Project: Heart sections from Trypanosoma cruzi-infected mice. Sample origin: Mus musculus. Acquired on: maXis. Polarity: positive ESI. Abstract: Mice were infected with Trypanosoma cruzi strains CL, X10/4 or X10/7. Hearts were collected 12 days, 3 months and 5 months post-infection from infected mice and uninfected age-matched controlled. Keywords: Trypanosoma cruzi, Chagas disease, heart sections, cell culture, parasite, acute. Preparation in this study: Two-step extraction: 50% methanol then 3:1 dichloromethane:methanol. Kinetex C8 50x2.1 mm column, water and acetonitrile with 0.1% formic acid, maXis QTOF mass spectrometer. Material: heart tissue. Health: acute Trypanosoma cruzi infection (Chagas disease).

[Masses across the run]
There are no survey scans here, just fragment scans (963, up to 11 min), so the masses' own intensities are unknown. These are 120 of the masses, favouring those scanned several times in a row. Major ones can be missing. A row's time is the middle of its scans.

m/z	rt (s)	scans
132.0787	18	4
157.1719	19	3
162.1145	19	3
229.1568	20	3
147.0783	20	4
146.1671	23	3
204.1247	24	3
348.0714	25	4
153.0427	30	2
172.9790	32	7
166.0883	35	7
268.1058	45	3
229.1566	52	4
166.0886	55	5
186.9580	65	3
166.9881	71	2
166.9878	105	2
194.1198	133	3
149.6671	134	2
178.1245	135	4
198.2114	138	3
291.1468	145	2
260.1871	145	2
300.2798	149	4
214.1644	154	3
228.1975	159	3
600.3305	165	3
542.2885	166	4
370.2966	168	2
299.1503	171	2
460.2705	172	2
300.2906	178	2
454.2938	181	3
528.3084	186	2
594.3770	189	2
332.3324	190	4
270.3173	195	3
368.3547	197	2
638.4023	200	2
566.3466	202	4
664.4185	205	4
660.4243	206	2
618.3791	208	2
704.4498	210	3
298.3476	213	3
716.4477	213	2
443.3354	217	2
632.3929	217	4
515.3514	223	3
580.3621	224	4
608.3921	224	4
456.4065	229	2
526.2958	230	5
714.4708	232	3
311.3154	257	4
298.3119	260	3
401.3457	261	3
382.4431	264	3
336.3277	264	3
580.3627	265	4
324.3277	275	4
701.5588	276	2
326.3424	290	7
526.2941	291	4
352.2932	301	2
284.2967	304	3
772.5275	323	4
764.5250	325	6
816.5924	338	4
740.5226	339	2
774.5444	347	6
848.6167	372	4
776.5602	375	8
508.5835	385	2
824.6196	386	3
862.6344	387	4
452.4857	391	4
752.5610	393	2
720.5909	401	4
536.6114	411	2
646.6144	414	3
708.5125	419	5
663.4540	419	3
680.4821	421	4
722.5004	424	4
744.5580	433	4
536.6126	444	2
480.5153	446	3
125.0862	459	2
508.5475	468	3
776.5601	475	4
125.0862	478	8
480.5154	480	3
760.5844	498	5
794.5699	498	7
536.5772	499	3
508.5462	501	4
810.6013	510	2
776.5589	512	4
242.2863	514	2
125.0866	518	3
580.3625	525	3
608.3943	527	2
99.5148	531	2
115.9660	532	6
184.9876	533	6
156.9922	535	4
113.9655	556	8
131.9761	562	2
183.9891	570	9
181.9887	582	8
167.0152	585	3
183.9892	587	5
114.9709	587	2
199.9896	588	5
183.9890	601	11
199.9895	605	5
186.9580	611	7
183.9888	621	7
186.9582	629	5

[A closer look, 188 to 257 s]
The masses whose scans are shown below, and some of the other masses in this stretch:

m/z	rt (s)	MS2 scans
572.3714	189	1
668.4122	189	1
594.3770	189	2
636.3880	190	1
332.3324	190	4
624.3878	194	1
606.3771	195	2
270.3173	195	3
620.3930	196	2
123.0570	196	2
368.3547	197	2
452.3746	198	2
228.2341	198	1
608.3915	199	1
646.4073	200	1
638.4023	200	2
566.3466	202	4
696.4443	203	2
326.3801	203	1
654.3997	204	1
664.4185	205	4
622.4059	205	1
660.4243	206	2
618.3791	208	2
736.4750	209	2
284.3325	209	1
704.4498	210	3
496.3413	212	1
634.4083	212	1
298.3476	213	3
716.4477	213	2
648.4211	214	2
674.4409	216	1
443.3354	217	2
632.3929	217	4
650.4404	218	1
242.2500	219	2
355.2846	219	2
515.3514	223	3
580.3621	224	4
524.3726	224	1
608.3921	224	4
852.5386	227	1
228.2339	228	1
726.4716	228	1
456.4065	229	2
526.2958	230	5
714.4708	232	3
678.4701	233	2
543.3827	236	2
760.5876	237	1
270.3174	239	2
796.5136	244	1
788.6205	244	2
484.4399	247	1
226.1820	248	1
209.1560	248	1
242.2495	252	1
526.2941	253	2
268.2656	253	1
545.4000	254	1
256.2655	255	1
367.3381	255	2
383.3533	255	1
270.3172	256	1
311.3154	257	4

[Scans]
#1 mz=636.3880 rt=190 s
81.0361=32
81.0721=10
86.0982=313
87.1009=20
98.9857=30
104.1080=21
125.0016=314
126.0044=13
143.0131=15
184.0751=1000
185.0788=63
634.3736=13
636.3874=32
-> Ion formula probably C31H59NO10P+.

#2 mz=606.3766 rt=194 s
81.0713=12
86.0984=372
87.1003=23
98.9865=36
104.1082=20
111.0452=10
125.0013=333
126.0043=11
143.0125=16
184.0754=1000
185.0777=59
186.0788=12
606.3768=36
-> Tentatively the lipid PC 22:2;O (C30H56NO9P, [M+H]+). Estimated probability 0.56.
Assigned peaks: m/z 606.3768 C30H57NO9P+ precursor; m/z 184.0754 C12H10NO+

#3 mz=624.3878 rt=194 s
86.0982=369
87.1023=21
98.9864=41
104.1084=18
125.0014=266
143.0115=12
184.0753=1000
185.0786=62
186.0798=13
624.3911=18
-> Tentatively the lipid PC 22:1;O2 (C30H58NO10P, [M+H]+). Estimated probability 0.94.

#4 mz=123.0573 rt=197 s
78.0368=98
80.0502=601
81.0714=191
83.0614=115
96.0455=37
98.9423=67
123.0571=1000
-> Mass differences fit CH3NO to 78.0368. Low-mass fragments fit 96.0455 C5H6NO+, 83.0614 C4H7N2+, 80.0502 C5H6N+.

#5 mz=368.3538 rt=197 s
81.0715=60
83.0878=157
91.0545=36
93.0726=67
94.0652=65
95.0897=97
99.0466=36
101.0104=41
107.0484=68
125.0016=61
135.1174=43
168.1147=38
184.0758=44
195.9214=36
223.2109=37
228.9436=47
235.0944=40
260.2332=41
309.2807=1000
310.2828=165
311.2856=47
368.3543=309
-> Ion formula probably C23H46NO2+. A better scan would help confirm this. Estimated probability 0.80.
Assigned peaks: m/z 368.3543 C23H46NO2+ precursor; m/z 309.2807 C20H37O2+ (loss of C3H9N); m/z 135.1174 C10H15+; m/z 107.0484 C7H7O+; m/z 94.0652 C6H8N+

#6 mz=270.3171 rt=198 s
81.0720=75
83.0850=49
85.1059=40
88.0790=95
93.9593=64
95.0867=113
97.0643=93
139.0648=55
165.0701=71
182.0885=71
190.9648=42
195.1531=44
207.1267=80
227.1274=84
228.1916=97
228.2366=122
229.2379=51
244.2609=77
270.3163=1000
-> Ion formula probably C18H40N+. A better scan would help confirm this.

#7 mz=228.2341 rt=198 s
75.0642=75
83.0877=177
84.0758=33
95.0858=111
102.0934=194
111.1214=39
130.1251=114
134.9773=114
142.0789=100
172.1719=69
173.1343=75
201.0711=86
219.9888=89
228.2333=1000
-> The ion is C14H30NO+. A better scan would help confirm this.

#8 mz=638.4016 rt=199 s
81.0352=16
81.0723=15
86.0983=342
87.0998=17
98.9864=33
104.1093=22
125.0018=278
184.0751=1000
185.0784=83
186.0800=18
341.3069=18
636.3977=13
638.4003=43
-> Tentatively the lipid PC 23:1;O2 (C31H60NO10P, [M+H]+). Estimated probability 0.63.

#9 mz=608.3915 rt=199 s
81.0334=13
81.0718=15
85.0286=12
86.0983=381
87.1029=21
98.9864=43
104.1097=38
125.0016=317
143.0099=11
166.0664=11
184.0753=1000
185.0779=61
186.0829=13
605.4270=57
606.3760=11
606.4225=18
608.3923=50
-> Tentatively the lipid PC 22:1;O (C30H58NO9P, [M+H]+). Estimated probability 0.64.
Assigned peaks: m/z 608.3923 C30H59NO9P+ precursor; m/z 184.0753 C12H10NO+

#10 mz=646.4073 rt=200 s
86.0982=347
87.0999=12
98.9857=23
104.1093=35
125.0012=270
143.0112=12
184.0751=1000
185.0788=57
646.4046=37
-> Ion formula probably C33H61NO9P+.

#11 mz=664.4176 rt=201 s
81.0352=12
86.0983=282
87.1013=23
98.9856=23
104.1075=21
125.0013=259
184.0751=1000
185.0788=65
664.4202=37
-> Ion formula probably C33H63NO10P+.

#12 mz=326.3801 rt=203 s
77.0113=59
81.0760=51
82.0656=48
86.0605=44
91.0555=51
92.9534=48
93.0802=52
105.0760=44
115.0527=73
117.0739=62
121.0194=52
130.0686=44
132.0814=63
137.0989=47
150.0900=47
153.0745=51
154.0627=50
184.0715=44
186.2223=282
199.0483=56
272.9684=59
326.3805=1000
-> Ion formula probably C22H48N+. A better scan would help confirm this.

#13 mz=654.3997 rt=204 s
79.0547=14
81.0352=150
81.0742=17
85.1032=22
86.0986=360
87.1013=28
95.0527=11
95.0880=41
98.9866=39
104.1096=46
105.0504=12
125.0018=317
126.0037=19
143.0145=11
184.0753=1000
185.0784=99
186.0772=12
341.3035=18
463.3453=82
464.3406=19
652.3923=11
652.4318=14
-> Ion formula probably C31H61NO11P+. Another ion of the same compound would help confirm this. Estimated probability 0.80.
Assigned peaks: m/z 463.3453 C28H47O5+

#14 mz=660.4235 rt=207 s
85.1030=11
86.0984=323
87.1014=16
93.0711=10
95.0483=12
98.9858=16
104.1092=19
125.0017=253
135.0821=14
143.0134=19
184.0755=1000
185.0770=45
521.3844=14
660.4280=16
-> Tentatively the lipid PC 26:2;O2 (C34H64NO10P, [M+H-H2O]+). Estimated probability 0.51.
Assigned peaks: m/z 660.4280 C34H63NO9P+ precursor; m/z 184.0755 C12H10NO+

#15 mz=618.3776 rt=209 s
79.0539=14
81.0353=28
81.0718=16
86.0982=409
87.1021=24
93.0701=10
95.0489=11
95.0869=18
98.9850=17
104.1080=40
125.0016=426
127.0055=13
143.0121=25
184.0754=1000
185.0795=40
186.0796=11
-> Ion formula probably C31H57NO9P+. Estimated probability 0.62.
Assigned peaks: m/z 184.0754 C12H10NO+; m/z 104.1080 C5H14NO+

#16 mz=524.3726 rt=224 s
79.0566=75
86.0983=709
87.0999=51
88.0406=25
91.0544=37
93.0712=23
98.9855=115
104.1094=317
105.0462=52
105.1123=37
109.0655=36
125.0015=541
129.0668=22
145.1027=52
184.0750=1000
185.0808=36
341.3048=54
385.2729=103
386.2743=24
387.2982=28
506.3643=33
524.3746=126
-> The ion is C26H55NO7P+. Estimated probability 1.00. Class: Glycerophospholipids.
Assigned peaks: m/z 385.2729 C18H42O6P+; m/z 341.3048 C21H41O3+; m/z 145.1027 C11H13+; m/z 98.9855 H4O4P+

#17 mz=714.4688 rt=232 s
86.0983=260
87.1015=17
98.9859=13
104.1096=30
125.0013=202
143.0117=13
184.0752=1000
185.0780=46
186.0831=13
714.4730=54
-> The ion is C38H69NO9P+. Estimated probability 0.90. Class: Glycerophospholipids.

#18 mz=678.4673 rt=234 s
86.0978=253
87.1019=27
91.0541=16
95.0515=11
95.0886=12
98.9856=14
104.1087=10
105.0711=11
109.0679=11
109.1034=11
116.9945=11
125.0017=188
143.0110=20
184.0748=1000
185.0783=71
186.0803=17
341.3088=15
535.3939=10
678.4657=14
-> The ion is C35H69NO9P+. Estimated probability 0.98. Class: Glycerophospholipids.
Assigned peaks: m/z 678.4657 C35H69NO9P+ precursor; m/z 86.0978 C5H12N+

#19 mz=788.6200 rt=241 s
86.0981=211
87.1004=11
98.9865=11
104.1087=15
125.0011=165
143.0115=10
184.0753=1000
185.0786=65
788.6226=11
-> [M+H]+ of PC 36:1, C44H86NO8P (rule-based lipid annotation).

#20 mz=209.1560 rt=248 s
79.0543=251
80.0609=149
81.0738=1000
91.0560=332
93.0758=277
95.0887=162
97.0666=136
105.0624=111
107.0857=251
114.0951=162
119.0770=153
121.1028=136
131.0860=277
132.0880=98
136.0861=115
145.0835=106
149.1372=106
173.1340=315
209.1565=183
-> Mass differences fit 2 H2O to 173.1340. Low-mass fragments fit 121.1028 C9H13+.

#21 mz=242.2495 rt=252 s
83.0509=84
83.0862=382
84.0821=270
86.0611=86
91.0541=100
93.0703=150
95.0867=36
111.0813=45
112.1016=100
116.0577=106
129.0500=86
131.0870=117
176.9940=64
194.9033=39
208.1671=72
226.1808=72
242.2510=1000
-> Low-mass fragments fit 86.0611 C4H8NO+, 84.0821 C5H10N+, 83.0862 C6H11+. Often a marker: 84.0821 (lysine or pipecolate immonium); isomers are possible. Tentative formulas, best first: C15H32NO+ 0.28.

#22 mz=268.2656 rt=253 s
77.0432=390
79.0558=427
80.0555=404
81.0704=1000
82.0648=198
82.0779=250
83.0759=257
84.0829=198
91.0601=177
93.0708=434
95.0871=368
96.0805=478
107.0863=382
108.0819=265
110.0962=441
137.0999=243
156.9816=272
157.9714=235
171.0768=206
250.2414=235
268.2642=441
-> Low-mass fragments fit 95.0871 C7H11+, 81.0704 C6H9+. Tentative formulas, best first: C17H34NO+ 0.34.

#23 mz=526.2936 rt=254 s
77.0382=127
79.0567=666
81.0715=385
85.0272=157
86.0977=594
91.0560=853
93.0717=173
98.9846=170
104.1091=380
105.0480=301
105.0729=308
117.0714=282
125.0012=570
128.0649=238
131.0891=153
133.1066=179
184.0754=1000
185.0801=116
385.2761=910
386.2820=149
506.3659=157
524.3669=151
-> The ion is C27H45NO7P+. Estimated probability 0.99. Class: Glycerophospholipids.
Assigned peaks: m/z 385.2761 C25H37O3+; m/z 184.0754 C12H10NO+; m/z 117.0714 C9H9+; m/z 98.9846 H4O4P+; m/z 86.0977 C5H12N+; m/z 85.0272 C4H5O2+; m/z 77.0382 C6H5+

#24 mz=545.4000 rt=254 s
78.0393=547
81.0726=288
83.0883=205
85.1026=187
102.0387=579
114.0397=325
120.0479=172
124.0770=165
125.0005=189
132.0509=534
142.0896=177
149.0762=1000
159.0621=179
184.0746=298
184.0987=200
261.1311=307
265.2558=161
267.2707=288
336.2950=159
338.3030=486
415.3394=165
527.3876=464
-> The ion is C29H57N2O5S+. A better scan would help confirm this.

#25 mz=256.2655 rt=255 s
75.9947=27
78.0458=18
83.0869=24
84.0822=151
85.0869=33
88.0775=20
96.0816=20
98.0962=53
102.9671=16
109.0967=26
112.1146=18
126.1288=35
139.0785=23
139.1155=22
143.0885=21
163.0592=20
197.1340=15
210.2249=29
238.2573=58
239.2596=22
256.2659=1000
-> The ion is C16H34NO+. A better scan would help confirm this.

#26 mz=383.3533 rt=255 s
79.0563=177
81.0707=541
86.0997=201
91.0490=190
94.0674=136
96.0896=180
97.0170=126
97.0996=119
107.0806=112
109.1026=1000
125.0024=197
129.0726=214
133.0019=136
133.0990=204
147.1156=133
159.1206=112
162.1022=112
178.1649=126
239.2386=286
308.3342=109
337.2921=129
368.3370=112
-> Ion formula probably C24H47O3+. Some main peaks are unassigned, so the spectrum may be mixed.

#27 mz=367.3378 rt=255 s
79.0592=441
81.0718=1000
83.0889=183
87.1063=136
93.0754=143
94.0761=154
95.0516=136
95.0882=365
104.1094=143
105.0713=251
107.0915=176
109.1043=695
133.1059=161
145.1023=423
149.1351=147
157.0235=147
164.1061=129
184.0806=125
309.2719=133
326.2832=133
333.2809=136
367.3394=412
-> The ion is C27H43+. A better scan would help confirm this. Some main peaks are unassigned, so the spectrum may be mixed.

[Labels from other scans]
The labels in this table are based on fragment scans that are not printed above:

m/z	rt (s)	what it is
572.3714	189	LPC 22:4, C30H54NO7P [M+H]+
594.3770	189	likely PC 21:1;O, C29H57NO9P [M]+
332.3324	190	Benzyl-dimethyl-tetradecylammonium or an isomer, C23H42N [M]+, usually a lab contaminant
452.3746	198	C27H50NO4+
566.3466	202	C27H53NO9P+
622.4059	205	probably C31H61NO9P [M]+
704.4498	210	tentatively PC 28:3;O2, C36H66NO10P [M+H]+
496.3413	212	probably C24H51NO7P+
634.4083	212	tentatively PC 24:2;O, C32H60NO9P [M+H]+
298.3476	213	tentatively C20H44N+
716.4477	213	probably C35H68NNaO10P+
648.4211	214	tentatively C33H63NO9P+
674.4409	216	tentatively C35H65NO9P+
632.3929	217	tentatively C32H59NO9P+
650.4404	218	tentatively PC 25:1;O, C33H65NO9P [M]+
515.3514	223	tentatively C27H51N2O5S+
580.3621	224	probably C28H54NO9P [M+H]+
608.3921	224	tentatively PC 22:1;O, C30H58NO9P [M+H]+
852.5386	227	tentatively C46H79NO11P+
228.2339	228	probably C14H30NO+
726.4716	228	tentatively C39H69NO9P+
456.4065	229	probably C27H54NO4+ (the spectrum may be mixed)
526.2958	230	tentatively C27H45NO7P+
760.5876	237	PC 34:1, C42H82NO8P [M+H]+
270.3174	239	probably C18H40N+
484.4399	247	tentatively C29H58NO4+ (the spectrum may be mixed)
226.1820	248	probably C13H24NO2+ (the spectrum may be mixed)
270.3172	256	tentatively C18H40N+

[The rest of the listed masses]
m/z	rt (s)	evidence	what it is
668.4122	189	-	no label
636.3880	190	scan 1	tentatively C31H59NO10P+
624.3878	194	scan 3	tentatively PC 22:1;O2, C30H58NO10P [M+H]+
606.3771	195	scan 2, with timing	tentatively PC 22:2;O, C30H56NO9P [M+H]+, though it may just be [M+H-H2O]+ of the molecule that gives 624.3878 (tentatively PC 22:1;O2)
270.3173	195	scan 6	tentatively C18H40N+
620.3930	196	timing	probably [M+H-H2O]+ of the molecule that gives 638.4023 (tentatively PC 23:1;O2)
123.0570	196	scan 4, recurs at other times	no label (perhaps background, or a peak's tail)
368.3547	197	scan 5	tentatively C23H46NO2+
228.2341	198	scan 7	probably C14H30NO+
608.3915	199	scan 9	tentatively PC 22:1;O, C30H58NO9P [M+H]+
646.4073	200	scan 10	tentatively C33H61NO9P+
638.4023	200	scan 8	tentatively PC 23:1;O2, C31H60NO10P [M+H]+
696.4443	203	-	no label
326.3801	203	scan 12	tentatively C22H48N+
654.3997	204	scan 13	tentatively C31H61NO11P+
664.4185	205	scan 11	tentatively C33H63NO10P+
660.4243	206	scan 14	tentatively PC 26:2;O2, C34H64NO10P [M+H-H2O]+
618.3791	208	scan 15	tentatively C31H57NO9P+
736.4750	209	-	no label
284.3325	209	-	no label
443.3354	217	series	probably a PEG-type polymer or detergent, in a series with steps of C2H4O
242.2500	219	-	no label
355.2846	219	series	probably a PEG-type polymer or detergent, in a series with steps of C2H4O
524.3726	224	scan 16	C26H55NO7P+
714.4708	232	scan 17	C38H69NO9P+
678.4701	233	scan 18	C35H69NO9P+
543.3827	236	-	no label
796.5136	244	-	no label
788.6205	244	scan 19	PC 36:1, C44H86NO8P [M+H]+
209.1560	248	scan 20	no label
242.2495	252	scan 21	no label
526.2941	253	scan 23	C27H45NO7P+
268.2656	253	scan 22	no label
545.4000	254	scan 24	probably C29H57N2O5S+
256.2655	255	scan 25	probably C16H34NO+
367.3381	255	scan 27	probably C27H43+ (the spectrum may be mixed)
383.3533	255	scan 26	tentatively C24H47O3+ (the spectrum may be mixed)
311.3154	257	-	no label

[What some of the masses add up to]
- At 200 s, 2 masses probably come from one molecule, tentatively PC 23:1;O2 (C31H60NO10P): 638.4023 [M+H]+ and 620.3930 [M+H-H2O]+.